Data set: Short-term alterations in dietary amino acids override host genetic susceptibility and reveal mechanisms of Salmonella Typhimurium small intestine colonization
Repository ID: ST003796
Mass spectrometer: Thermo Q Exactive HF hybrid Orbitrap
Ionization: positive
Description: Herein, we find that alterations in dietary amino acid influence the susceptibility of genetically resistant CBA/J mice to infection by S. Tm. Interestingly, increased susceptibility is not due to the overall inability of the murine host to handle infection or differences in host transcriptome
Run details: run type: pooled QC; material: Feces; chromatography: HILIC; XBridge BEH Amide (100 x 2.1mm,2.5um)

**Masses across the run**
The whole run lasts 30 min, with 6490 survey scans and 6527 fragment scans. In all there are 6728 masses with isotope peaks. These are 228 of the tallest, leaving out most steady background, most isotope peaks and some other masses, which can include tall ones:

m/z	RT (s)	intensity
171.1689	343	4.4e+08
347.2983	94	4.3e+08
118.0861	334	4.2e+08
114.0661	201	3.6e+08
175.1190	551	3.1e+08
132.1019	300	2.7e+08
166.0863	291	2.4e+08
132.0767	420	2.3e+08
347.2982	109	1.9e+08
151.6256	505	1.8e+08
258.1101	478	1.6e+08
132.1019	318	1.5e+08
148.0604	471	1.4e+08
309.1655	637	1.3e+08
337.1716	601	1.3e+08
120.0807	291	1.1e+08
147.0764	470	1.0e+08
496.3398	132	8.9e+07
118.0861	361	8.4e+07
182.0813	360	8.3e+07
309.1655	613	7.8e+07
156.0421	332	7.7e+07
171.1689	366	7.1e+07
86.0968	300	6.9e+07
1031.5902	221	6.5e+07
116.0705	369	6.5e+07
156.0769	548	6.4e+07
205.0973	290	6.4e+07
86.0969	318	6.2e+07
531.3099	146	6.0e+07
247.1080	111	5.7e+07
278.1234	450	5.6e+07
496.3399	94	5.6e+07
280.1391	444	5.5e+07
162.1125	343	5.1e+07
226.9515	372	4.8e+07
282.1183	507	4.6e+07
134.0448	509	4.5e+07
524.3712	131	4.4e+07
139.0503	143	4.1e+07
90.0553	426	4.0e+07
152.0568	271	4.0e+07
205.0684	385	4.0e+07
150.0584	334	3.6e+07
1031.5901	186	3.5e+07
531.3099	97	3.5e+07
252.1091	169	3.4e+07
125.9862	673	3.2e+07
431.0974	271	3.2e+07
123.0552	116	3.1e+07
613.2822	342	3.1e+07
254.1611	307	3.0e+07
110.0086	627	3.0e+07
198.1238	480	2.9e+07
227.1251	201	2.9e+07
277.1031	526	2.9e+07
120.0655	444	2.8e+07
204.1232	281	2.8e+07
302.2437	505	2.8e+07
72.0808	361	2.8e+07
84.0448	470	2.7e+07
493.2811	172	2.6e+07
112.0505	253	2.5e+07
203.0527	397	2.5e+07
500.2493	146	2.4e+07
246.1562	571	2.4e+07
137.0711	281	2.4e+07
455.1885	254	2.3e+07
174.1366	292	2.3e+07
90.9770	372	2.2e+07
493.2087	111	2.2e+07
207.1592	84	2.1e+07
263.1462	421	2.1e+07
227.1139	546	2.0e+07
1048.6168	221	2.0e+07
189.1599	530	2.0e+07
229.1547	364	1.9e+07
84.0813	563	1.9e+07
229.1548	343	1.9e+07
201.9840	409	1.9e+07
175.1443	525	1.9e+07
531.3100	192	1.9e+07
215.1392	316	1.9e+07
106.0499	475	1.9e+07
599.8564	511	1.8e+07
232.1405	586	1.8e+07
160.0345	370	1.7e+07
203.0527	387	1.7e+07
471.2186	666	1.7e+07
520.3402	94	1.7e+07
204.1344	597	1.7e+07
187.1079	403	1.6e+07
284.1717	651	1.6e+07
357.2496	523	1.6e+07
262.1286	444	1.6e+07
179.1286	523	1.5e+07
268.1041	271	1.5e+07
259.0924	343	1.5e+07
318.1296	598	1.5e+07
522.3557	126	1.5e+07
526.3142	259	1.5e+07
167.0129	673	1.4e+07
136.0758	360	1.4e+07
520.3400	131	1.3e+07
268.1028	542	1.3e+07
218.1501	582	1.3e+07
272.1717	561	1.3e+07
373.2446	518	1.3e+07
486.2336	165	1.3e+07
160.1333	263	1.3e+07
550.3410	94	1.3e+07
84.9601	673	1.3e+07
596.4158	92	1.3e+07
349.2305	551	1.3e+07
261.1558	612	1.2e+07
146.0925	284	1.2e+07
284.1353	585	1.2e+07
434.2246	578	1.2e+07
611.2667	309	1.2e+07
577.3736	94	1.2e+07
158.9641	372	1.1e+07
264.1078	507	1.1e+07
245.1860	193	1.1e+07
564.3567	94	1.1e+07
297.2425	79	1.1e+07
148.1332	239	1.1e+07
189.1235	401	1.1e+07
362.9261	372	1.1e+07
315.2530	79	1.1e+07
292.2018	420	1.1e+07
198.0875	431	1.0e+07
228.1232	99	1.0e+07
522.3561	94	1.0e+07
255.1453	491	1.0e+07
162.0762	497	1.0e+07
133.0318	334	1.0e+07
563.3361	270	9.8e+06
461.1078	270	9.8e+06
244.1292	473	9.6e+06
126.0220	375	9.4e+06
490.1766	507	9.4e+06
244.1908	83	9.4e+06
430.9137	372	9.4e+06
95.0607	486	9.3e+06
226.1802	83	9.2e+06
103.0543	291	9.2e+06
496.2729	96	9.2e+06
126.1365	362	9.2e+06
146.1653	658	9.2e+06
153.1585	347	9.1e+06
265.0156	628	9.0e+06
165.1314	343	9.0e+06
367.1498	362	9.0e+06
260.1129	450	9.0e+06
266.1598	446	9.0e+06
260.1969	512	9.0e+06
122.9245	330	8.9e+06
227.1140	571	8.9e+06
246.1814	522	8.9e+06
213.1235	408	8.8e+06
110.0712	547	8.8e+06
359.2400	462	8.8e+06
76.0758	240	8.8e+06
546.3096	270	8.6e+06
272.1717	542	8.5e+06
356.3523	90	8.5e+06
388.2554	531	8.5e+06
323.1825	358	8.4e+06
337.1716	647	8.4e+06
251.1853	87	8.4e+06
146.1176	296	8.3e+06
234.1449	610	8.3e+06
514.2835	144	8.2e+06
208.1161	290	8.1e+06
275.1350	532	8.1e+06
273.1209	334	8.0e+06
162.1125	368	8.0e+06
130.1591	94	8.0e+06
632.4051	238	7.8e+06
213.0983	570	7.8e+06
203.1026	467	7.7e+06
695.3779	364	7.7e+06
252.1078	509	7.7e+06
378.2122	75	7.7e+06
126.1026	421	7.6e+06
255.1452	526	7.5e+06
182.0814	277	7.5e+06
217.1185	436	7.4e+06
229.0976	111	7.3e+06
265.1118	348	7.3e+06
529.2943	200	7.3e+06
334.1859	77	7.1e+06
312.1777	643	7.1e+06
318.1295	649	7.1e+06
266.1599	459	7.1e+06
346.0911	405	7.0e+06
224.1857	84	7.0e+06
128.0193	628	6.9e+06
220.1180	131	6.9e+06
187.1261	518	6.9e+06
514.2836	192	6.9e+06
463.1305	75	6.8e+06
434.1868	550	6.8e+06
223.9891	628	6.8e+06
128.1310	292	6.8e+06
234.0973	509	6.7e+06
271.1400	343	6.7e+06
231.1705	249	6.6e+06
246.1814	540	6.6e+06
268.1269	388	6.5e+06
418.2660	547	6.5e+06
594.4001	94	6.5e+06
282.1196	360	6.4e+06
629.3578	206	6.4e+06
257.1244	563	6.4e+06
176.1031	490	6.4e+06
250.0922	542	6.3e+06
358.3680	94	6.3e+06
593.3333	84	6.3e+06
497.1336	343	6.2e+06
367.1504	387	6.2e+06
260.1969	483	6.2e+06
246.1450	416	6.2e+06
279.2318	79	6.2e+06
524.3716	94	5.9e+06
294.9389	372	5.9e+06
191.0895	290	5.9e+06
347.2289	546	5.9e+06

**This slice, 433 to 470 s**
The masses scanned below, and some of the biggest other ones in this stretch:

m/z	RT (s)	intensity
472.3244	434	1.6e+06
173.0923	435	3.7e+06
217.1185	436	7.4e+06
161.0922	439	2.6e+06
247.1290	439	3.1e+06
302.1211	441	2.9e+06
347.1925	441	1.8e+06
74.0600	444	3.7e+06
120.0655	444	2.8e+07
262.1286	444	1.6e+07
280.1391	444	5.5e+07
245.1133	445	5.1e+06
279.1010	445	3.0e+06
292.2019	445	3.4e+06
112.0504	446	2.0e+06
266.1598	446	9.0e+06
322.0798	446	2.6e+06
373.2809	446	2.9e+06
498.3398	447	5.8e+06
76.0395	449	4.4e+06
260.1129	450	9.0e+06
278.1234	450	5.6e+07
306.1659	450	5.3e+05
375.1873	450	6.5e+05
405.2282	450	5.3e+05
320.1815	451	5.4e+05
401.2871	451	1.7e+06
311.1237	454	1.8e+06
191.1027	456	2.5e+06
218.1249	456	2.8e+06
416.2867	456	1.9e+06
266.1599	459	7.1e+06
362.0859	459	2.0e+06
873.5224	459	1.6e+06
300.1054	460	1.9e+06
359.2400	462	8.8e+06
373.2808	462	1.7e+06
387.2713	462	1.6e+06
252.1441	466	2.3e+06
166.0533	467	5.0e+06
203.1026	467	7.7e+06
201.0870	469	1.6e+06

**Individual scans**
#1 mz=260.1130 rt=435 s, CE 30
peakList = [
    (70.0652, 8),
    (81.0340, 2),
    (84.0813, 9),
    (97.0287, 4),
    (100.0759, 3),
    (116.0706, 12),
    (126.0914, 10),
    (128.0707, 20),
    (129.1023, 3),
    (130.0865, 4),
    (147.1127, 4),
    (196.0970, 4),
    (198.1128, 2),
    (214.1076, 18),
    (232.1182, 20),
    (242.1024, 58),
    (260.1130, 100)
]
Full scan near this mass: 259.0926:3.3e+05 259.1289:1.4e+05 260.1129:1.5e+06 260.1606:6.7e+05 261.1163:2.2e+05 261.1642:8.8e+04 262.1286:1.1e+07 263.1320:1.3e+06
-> Ion formula C11H18NO6+; adduct and structure open. Estimated probability 1.00. Class: Carboxylic acids and derivatives.
Peaks:
- m/z 70.0652 C4H8N+
- m/z 84.0813 C5H10N+
- m/z 97.0287 C5H5O2+
- m/z 100.0759 C5H10NO+
- m/z 116.0706 C5H10NO2+
- m/z 126.0914 C7H12NO+
- m/z 128.0707 C6H10NO2+
- m/z 130.0865 C6H12NO2+
- m/z 196.0970 C10H14NO3+
- m/z 214.1076 C10H16NO4+
- m/z 232.1182 C10H18NO5+
- m/z 242.1024 C11H16NO5+
- m/z 260.1130 C11H18NO6+ precursor

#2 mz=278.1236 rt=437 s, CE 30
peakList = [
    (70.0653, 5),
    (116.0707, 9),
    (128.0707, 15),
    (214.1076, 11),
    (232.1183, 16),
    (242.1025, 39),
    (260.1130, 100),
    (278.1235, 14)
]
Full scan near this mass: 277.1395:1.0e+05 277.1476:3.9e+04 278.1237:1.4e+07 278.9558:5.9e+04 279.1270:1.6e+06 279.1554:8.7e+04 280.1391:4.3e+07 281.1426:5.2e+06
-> C11H20NO7+; most likely C11H19NO7 as [M+H]+. No structure assigned. Estimated probability 0.99. Class: Carboxylic acids and derivatives.
Peaks:
- m/z 70.0653 C4H8N+
- m/z 116.0707 C5H10NO2+
- m/z 128.0707 C6H10NO2+
- m/z 214.1076 C10H16NO4+
- m/z 232.1183 C10H18NO5+
- m/z 242.1025 C11H16NO5+
- m/z 260.1130 C11H18NO6+
- m/z 278.1235 C11H20NO7+ precursor
Structure candidates for C11H19NO7 [M+H]+, most likely first:
- N-(1-Deoxy-1-fructosyl)proline, O=C(O)C1CCCN1CC1(O)OC(CO)C(O)C1O 0.14
- O=C(O)C1CCCN1CC1(O)OCC(O)C(O)C1O 0.14
- O=C(OCC1OC(O)C(O)C(O)C1O)C1CCCN1 0.04
- O=CC(O)C(O)C(O)C(O)CN1CCCC1C(=O)O (in silico) 0.04
- none of these 0.64

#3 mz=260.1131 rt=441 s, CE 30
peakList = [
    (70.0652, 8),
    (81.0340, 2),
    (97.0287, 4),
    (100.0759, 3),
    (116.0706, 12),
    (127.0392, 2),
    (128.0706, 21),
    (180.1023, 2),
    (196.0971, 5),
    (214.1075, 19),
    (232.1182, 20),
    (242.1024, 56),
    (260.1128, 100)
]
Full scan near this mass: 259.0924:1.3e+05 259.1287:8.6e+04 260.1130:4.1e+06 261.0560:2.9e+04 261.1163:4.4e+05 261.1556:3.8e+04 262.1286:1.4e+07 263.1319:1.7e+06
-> Appears at about the same time as scan 2, and together they fit one molecule, C11H19NO7, as [M+H]+ there and [M+H-H2O]+ here. So this ion is probably C11H18NO6+.
Peaks:
- m/z 70.0652 C4H8N+
- m/z 97.0287 C5H5O2+
- m/z 100.0759 C5H10NO+
- m/z 116.0706 C5H10NO2+
- m/z 128.0706 C6H10NO2+
- m/z 196.0971 C10H14NO3+
- m/z 214.1075 C10H16NO4+
- m/z 232.1182 C10H18NO5+
- m/z 242.1024 C11H16NO5+
- m/z 260.1128 C11H18NO6+ precursor

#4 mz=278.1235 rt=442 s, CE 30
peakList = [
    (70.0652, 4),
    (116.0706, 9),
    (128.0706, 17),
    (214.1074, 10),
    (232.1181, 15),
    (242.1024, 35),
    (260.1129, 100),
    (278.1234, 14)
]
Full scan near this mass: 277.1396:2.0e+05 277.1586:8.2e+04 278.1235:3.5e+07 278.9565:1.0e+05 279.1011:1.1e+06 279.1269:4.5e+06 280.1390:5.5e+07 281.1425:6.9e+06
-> C11H20NO7+; most likely C11H19NO7 as [M+H]+. No structure assigned. Estimated probability 0.99. Class: Carboxylic acids and derivatives.
Peaks:
- m/z 70.0652 C4H8N+
- m/z 116.0706 C5H10NO2+
- m/z 128.0706 C6H10NO2+
- m/z 214.1074 C10H16NO4+
- m/z 232.1181 C10H18NO5+
- m/z 242.1024 C11H16NO5+
- m/z 260.1129 C11H18NO6+
- m/z 278.1234 C11H20NO7+ precursor
Structure candidates for C11H19NO7 [M+H]+, most likely first:
- N-(1-Deoxy-1-fructosyl)proline, O=C(O)C1CCCN1CC1(O)OC(CO)C(O)C1O 0.14
- O=C(O)C1CCCN1CC1(O)OCC(O)C(O)C1O 0.14
- O=C(OCC1OC(O)C(O)C(O)C1O)C1CCCN1 0.04
- O=CC(O)C(O)C(O)C(O)CN1CCCC1C(=O)O (in silico) 0.04
- none of these 0.64

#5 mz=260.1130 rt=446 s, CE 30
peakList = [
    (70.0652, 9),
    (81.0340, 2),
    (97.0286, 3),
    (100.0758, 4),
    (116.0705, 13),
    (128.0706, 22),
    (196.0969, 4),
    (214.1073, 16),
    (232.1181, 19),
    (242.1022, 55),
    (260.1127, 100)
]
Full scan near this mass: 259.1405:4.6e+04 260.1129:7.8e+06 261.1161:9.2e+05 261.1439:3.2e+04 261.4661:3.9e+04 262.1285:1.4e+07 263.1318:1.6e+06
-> Comes out with scan 2, and together they fit one molecule, C11H19NO7, as [M+H]+ there and [M+H-H2O]+ here. The ion is then C11H18NO6+.
Peaks:
- m/z 70.0652 C4H8N+
- m/z 81.0340 C5H5O+
- m/z 97.0286 C5H5O2+
- m/z 100.0758 C5H10NO+
- m/z 116.0705 C5H10NO2+
- m/z 128.0706 C6H10NO2+
- m/z 196.0969 C10H14NO3+
- m/z 214.1073 C10H16NO4+
- m/z 232.1181 C10H18NO5+
- m/z 242.1022 C11H16NO5+
- m/z 260.1127 C11H18NO6+ precursor

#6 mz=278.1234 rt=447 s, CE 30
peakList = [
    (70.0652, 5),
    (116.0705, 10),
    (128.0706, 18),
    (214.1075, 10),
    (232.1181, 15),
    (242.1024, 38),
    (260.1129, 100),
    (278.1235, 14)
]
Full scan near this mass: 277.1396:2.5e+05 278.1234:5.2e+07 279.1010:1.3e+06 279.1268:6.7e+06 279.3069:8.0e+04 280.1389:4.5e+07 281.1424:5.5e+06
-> C11H20NO7+; most likely C11H19NO7 as [M+H]+. No structure assigned. Estimated probability 0.99. Class: Carboxylic acids and derivatives.
Peaks:
- m/z 70.0652 C4H8N+
- m/z 116.0705 C5H10NO2+
- m/z 128.0706 C6H10NO2+
- m/z 214.1075 C10H16NO4+
- m/z 232.1181 C10H18NO5+
- m/z 242.1024 C11H16NO5+
- m/z 260.1129 C11H18NO6+
- m/z 278.1235 C11H20NO7+ precursor
Structure candidates for C11H19NO7 [M+H]+, most likely first:
- N-(1-Deoxy-1-fructosyl)proline, O=C(O)C1CCCN1CC1(O)OC(CO)C(O)C1O 0.14
- O=C(O)C1CCCN1CC1(O)OCC(O)C(O)C1O 0.14
- O=C(OCC1OC(O)C(O)C(O)C1O)C1CCCN1 0.04
- O=CC(O)C(O)C(O)C(O)CN1CCCC1C(=O)O (in silico) 0.04
- none of these 0.64

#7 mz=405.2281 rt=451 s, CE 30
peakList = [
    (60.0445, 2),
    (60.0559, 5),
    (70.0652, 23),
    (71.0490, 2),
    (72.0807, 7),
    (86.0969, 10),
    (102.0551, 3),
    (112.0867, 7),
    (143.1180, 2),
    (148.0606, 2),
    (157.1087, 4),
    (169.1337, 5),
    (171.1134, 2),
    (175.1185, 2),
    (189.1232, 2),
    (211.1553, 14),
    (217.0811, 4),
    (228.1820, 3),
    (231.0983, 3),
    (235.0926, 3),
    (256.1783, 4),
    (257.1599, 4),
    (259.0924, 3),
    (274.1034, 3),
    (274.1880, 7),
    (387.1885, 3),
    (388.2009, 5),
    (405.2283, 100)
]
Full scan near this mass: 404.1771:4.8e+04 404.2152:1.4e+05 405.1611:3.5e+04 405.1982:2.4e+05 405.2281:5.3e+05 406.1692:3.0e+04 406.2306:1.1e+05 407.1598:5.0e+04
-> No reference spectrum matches. Tentative formulas, best first: C16H33N6O4S+ 0.17. Mass differences fit NH3 to 388.2009. Low-mass fragments fit 171.1134 C8H15N2O2+, 169.1337 C9H17N2O+, 157.1087 C6H13N4O+, 148.0606 C5H10NO4+, 143.1180 C7H15N2O+, 112.0867 C5H10N3+, 102.0551 C4H8NO2+, 86.0969 C5H12N+, 72.0807 C4H10N+, 71.0490 C4H7O+, 70.0652 C4H8N+, 60.0445 C2H6NO+.

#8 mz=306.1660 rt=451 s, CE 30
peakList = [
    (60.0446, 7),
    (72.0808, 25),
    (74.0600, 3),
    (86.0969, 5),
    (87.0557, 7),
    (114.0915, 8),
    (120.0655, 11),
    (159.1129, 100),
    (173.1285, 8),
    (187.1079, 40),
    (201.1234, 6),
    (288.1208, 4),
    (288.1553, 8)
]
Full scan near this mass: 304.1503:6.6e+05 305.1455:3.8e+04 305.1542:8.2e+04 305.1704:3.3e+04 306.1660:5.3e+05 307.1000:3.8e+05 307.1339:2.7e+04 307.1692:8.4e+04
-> C12H24N3O6+; most likely C12H23N3O6 as [M+H]+. No structure assigned. Estimated probability 0.99. Class: Carboxylic acids and derivatives.
Peaks:
- m/z 60.0446 C2H6NO+
- m/z 72.0808 C4H10N+
- m/z 86.0969 C5H12N+
- m/z 87.0557 C3H7N2O+
- m/z 114.0915 C6H12NO+
- m/z 120.0655 C4H10NO3+
- m/z 159.1129 C7H15N2O2+
- m/z 173.1285 C8H17N2O2+
- m/z 187.1079 C8H15N2O3+
- m/z 201.1234 C9H17N2O3+
- m/z 288.1553 C12H22N3O5+
Structure candidates for C12H23N3O6 [M+H]+, most likely first:
- Ser-Val-Thr, CC(C)C(NC(=O)C(N)CO)C(=O)NC(C(=O)O)C(C)O 0.25
- none of these 0.75

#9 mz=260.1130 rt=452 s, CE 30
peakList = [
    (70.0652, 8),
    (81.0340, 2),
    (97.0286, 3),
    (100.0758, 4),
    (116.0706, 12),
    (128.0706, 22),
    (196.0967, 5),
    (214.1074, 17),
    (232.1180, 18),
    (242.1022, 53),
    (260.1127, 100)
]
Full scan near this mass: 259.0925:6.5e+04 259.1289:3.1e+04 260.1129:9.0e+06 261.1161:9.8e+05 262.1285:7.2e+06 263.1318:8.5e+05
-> This mass peaks at the same time as that of scan 2, and together they fit one molecule, C11H19NO7, as [M+H]+ there and [M+H-H2O]+ here. That would make the ion C11H18NO6+.
Peaks:
- m/z 70.0652 C4H8N+
- m/z 97.0286 C5H5O2+
- m/z 100.0758 C5H10NO+
- m/z 116.0706 C5H10NO2+
- m/z 128.0706 C6H10NO2+
- m/z 196.0967 C10H14NO3+
- m/z 214.1074 C10H16NO4+
- m/z 232.1180 C10H18NO5+
- m/z 242.1022 C11H16NO5+
- m/z 260.1127 C11H18NO6+ precursor

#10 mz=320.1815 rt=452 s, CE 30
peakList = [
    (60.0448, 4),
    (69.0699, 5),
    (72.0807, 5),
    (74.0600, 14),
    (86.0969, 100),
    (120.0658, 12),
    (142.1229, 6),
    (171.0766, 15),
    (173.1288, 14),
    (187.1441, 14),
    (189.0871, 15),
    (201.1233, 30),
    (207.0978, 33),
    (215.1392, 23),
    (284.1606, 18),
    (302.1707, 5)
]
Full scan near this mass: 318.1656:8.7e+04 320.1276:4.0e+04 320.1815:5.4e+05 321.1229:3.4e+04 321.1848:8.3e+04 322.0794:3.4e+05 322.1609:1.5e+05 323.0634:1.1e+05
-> C13H26N3O6+; most likely C13H25N3O6 as [M+H]+. No structure assigned. Estimated probability 0.96. Class: Polypeptides.
Peaks:
- m/z 60.0448 C2H6NO+
- m/z 69.0699 C5H9+
- m/z 72.0807 C4H10N+
- m/z 74.0600 C3H8NO+
- m/z 86.0969 C5H12N+
- m/z 120.0658 C4H10NO3+
- m/z 142.1229 C8H16NO+
- m/z 171.0766 C7H11N2O3+
- m/z 173.1288 C8H17N2O2+
- m/z 187.1441 C9H19N2O2+
- m/z 189.0871 C7H13N2O4+
- m/z 201.1233 C9H17N2O3+
- m/z 207.0978 C7H15N2O5+
- m/z 215.1392 C10H19N2O3+
- m/z 284.1606 C13H22N3O4+
- m/z 302.1707 C13H24N3O5+
Structure candidates for C13H25N3O6 [M+H]+, most likely first:
- Leu-Ser-Thr, CC(C)CC(N)C(=O)NC(CO)C(=O)NC(C(=O)O)C(C)O 0.21
- Ile-Ser-Thr, CCC(C)C(N)C(=O)NC(CO)C(=O)NC(C(=O)O)C(C)O 0.04
- none of these 0.75

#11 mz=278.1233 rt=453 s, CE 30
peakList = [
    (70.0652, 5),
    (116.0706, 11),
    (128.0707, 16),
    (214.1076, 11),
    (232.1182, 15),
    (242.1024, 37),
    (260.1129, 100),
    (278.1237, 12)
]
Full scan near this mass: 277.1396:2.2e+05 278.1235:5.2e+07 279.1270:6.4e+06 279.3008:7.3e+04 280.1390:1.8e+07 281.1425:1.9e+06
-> C11H20NO7+; most likely C11H19NO7 as [M+H]+. No structure assigned. Estimated probability 0.99. Class: Carboxylic acids and derivatives.
Peaks:
- m/z 70.0652 C4H8N+
- m/z 116.0706 C5H10NO2+
- m/z 128.0707 C6H10NO2+
- m/z 214.1076 C10H16NO4+
- m/z 232.1182 C10H18NO5+
- m/z 242.1024 C11H16NO5+
- m/z 260.1129 C11H18NO6+
- m/z 278.1237 C11H20NO7+ precursor
Structure candidates for C11H19NO7 [M+H]+, most likely first:
- N-(1-Deoxy-1-fructosyl)proline, O=C(O)C1CCCN1CC1(O)OC(CO)C(O)C1O 0.14
- O=C(O)C1CCCN1CC1(O)OCC(O)C(O)C1O 0.14
- O=C(OCC1OC(O)C(O)C(O)C1O)C1CCCN1 0.04
- O=CC(O)C(O)C(O)C(O)CN1CCCC1C(=O)O (in silico) 0.04
- none of these 0.64

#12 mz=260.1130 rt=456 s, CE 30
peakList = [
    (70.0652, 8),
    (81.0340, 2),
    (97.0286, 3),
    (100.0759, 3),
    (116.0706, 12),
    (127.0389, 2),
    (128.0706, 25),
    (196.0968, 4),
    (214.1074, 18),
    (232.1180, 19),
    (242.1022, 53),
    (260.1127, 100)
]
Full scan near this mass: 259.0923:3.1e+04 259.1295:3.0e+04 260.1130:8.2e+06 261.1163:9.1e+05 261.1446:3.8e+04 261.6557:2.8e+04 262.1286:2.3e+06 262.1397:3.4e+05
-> This mass peaks at the same time as that of scan 2, and together they fit one molecule, C11H19NO7, as [M+H]+ there and [M+H-H2O]+ here. The ion is then C11H18NO6+.
Peaks:
- m/z 70.0652 C4H8N+
- m/z 97.0286 C5H5O2+
- m/z 100.0759 C5H10NO+
- m/z 116.0706 C5H10NO2+
- m/z 128.0706 C6H10NO2+
- m/z 196.0968 C10H14NO3+
- m/z 214.1074 C10H16NO4+
- m/z 232.1180 C10H18NO5+
- m/z 242.1022 C11H16NO5+
- m/z 260.1127 C11H18NO6+ precursor

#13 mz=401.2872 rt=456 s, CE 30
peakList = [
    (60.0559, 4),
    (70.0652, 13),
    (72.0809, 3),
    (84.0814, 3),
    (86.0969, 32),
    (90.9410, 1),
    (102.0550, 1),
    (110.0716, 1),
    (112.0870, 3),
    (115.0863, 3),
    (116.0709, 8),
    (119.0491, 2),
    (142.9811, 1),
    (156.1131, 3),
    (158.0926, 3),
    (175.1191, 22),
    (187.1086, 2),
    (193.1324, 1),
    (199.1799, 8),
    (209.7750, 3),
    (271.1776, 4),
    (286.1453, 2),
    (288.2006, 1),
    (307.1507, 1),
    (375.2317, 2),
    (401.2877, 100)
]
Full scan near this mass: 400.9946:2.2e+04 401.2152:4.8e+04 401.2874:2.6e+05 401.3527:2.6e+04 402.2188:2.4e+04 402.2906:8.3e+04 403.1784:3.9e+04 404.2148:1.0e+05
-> [M+H]+ of C18H36N6O4: isoleucylleucylarginine, CCC(C)C(N)C(=O)NC(CC(C)C)C(=O)NC(CCCN=C(N)N)C(=O)O, or an isomer much like it. Estimated probability 0.96. Class: Polypeptides.
Peaks:
- m/z 70.0652 C4H8N+
- m/z 72.0809 C4H10N+
- m/z 84.0814 C5H10N+
- m/z 86.0969 C5H12N+
- m/z 102.0550 C4H8NO2+
- m/z 110.0716 C5H8N3+
- m/z 112.0870 C5H10N3+
- m/z 115.0863 C5H11N2O+
- m/z 116.0709 C5H10NO2+
- m/z 119.0491 C8H7O+
- m/z 156.1131 C7H14N3O+
- m/z 158.0926 C6H12N3O2+
- m/z 175.1191 C6H15N4O2+
- m/z 187.1086 C8H15N2O3+
- m/z 199.1799 C11H23N2O+
- m/z 271.1776 C12H23N4O3+
- m/z 401.2877 C18H37N6O4+ precursor

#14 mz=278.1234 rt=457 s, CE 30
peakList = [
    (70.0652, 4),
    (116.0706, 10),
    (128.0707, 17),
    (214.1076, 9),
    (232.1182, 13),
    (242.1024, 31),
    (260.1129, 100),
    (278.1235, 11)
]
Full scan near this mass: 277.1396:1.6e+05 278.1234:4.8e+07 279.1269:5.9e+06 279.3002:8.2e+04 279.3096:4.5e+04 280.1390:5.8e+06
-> C11H20NO7+; most likely C11H19NO7 as [M+H]+. No structure assigned. Estimated probability 0.99. Class: Carboxylic acids and derivatives.
Peaks:
- m/z 116.0706 C5H10NO2+
- m/z 128.0707 C6H10NO2+
- m/z 214.1076 C10H16NO4+
- m/z 232.1182 C10H18NO5+
- m/z 242.1024 C11H16NO5+
- m/z 260.1129 C11H18NO6+
- m/z 278.1235 C11H20NO7+ precursor
Structure candidates for C11H19NO7 [M+H]+, most likely first:
- N-(1-Deoxy-1-fructosyl)proline, O=C(O)C1CCCN1CC1(O)OC(CO)C(O)C1O 0.14
- O=C(O)C1CCCN1CC1(O)OCC(O)C(O)C1O 0.14
- O=C(OCC1OC(O)C(O)C(O)C1O)C1CCCN1 0.04
- O=CC(O)C(O)C(O)C(O)CN1CCCC1C(=O)O (in silico) 0.04
- none of these 0.64

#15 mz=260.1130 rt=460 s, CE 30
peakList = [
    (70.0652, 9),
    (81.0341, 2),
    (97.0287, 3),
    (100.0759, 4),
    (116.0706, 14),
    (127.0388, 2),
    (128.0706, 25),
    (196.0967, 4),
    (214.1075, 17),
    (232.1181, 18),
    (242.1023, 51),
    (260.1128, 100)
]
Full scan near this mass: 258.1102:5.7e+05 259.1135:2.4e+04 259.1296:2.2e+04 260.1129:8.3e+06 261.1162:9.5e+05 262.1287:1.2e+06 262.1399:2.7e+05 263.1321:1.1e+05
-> This mass peaks at the same time as that of scan 2, and the two masses fit one molecule, C11H19NO7, as [M+H]+ there and [M+H-H2O]+ here. So this ion is probably C11H18NO6+.
Peaks:
- m/z 70.0652 C4H8N+
- m/z 97.0287 C5H5O2+
- m/z 100.0759 C5H10NO+
- m/z 116.0706 C5H10NO2+
- m/z 128.0706 C6H10NO2+
- m/z 196.0967 C10H14NO3+
- m/z 214.1075 C10H16NO4+
- m/z 232.1181 C10H18NO5+
- m/z 242.1023 C11H16NO5+
- m/z 260.1128 C11H18NO6+ precursor

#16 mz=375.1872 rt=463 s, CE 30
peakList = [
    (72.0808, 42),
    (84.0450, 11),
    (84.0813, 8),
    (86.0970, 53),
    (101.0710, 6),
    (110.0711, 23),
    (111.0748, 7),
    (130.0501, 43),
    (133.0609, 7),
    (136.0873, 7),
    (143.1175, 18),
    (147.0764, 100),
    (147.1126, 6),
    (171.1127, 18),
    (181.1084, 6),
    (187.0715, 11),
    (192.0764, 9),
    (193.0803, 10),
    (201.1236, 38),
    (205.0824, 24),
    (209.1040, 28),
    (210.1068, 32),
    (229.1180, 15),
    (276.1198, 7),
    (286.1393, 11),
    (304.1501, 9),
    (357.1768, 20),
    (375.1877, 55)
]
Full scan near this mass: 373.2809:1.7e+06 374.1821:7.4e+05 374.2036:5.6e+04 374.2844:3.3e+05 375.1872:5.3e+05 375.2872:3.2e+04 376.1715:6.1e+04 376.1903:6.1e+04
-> Tentative composition C15H27N4O7+. This spectrum alone may not be enough to confirm it. Estimated probability 0.75.
Peaks:
- m/z 72.0808 C4H10N+
- m/z 84.0450 C4H6NO+
- m/z 84.0813 C5H10N+
- m/z 86.0970 C5H12N+
- m/z 101.0710 C4H9N2O+
- m/z 110.0711 C5H8N3+
- m/z 130.0501 C5H8NO3+
- m/z 133.0609 C4H9N2O3+
- m/z 136.0873 C7H10N3+
- m/z 143.1175 C7H15N2O+
- m/z 147.0764 C5H11N2O3+
- m/z 147.1126 C6H15N2O2+
- m/z 171.1127 C8H15N2O2+
- m/z 181.1084 C8H13N4O+
- m/z 187.0715 C7H11N2O4+
- m/z 192.0764 C9H10N3O2+
- m/z 201.1236 C9H17N2O3+
- m/z 205.0824 C7H13N2O5+
- m/z 209.1040 C9H13N4O2+
- m/z 229.1180 C10H17N2O4+
- m/z 276.1198 C10H18N3O6+
- m/z 286.1393 C12H20N3O5+
- m/z 304.1501 C12H22N3O6+
- m/z 357.1768 C15H25N4O6+
- m/z 375.1877 C15H27N4O7+ precursor

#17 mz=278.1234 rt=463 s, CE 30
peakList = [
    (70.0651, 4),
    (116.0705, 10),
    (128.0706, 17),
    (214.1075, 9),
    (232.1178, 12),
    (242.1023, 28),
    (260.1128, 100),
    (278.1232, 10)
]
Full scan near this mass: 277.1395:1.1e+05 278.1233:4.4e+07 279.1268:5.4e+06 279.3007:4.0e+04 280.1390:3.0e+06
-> C11H20NO7+; most likely C11H19NO7 as [M+H]+. No structure assigned. Estimated probability 0.99. Class: Carboxylic acids and derivatives.
Peaks:
- m/z 70.0651 C4H8N+
- m/z 116.0705 C5H10NO2+
- m/z 128.0706 C6H10NO2+
- m/z 214.1075 C10H16NO4+
- m/z 232.1178 C10H18NO5+
- m/z 242.1023 C11H16NO5+
- m/z 260.1128 C11H18NO6+
- m/z 278.1232 C11H20NO7+ precursor
Structure candidates for C11H19NO7 [M+H]+, most likely first:
- N-(1-Deoxy-1-fructosyl)proline, O=C(O)C1CCCN1CC1(O)OC(CO)C(O)C1O 0.14
- O=C(O)C1CCCN1CC1(O)OCC(O)C(O)C1O 0.14
- O=C(OCC1OC(O)C(O)C(O)C1O)C1CCCN1 0.04
- O=CC(O)C(O)C(O)C(O)CN1CCCC1C(=O)O (in silico) 0.04
- none of these 0.64

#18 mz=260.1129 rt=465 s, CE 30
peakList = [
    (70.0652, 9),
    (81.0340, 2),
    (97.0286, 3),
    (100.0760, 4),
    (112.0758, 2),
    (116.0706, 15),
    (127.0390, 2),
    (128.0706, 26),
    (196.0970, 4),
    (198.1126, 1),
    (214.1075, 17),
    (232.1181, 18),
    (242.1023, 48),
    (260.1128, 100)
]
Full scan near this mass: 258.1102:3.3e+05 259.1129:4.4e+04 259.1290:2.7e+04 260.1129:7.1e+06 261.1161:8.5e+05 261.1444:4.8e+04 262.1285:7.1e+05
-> This mass peaks at the same time as that of scan 2, and together they fit one molecule, C11H19NO7, as [M+H]+ there and [M+H-H2O]+ here. That would make the ion C11H18NO6+.
Peaks:
- m/z 70.0652 C4H8N+
- m/z 81.0340 C5H5O+
- m/z 97.0286 C5H5O2+
- m/z 100.0760 C5H10NO+
- m/z 116.0706 C5H10NO2+
- m/z 127.0390 C6H7O3+
- m/z 128.0706 C6H10NO2+
- m/z 196.0970 C10H14NO3+
- m/z 214.1075 C10H16NO4+
- m/z 232.1181 C10H18NO5+
- m/z 242.1023 C11H16NO5+
- m/z 260.1128 C11H18NO6+ precursor

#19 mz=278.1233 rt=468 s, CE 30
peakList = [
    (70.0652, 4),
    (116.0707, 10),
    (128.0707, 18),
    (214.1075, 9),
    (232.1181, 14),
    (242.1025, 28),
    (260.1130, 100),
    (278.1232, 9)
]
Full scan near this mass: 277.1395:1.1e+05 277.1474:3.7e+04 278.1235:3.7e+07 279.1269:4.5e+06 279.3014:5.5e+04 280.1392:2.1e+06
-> C11H20NO7+; most likely C11H19NO7 as [M+H]+. No structure assigned. Estimated probability 0.99. Class: Carboxylic acids and derivatives.
Peaks:
- m/z 70.0652 C4H8N+
- m/z 116.0707 C5H10NO2+
- m/z 128.0707 C6H10NO2+
- m/z 214.1075 C10H16NO4+
- m/z 232.1181 C10H18NO5+
- m/z 242.1025 C11H16NO5+
- m/z 260.1130 C11H18NO6+
- m/z 278.1232 C11H20NO7+ precursor
Structure candidates for C11H19NO7 [M+H]+, most likely first:
- N-(1-Deoxy-1-fructosyl)proline, O=C(O)C1CCCN1CC1(O)OC(CO)C(O)C1O 0.14
- O=C(O)C1CCCN1CC1(O)OCC(O)C(O)C1O 0.14
- O=C(OCC1OC(O)C(O)C(O)C1O)C1CCCN1 0.04
- O=CC(O)C(O)C(O)C(O)CN1CCCC1C(=O)O (in silico) 0.04
- none of these 0.64

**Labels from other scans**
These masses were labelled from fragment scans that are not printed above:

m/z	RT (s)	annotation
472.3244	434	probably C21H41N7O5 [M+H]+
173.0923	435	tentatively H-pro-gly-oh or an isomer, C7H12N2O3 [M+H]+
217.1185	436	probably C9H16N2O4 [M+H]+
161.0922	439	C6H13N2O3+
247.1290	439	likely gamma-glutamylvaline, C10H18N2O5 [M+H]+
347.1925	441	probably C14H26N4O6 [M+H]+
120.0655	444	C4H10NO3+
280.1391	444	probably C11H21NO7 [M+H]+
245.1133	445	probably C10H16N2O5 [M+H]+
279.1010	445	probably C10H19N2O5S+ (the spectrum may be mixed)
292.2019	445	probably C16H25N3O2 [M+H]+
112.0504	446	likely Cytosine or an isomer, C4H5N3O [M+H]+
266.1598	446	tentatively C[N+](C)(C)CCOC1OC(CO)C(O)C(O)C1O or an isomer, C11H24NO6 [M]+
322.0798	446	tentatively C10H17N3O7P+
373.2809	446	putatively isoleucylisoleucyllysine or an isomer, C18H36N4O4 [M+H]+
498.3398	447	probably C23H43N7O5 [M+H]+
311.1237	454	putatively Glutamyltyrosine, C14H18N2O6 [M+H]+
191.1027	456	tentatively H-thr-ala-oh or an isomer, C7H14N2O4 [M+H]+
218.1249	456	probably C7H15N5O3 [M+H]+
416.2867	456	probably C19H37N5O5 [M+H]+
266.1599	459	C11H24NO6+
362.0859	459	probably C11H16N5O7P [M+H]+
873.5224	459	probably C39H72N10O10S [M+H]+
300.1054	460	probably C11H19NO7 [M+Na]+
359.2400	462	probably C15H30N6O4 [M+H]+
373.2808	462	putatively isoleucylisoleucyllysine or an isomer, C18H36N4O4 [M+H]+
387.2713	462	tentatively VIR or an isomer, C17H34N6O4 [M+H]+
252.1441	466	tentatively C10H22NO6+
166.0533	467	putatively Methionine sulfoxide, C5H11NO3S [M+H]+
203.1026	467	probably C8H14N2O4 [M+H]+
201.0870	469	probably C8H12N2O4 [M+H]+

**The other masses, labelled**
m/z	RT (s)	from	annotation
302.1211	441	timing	probably [M+Na]+ of the molecule that gives 280.1391 (C11H21NO7)
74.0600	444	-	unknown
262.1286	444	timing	probably [M+H-H2O]+ of the molecule that gives 280.1391 (C11H21NO7)
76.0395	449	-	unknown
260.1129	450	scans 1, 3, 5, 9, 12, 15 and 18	C11H18NO6+
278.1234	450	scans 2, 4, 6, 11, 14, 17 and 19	probably C11H19NO7 [M+H]+
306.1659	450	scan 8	probably C12H23N3O6 [M+H]+
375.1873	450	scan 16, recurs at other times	tentatively C15H27N4O7+ (perhaps background, or a peak's tail)
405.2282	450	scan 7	unknown
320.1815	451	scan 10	probably C13H25N3O6 [M+H]+
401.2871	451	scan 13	isoleucylleucylarginine or an isomer, C18H36N6O4 [M+H]+

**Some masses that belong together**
- At 444 s, 3 masses probably come from one molecule, C11H21NO7: 280.1391 [M+H]+, 302.1211 [M+Na]+ and 262.1286 [M+H-H2O]+.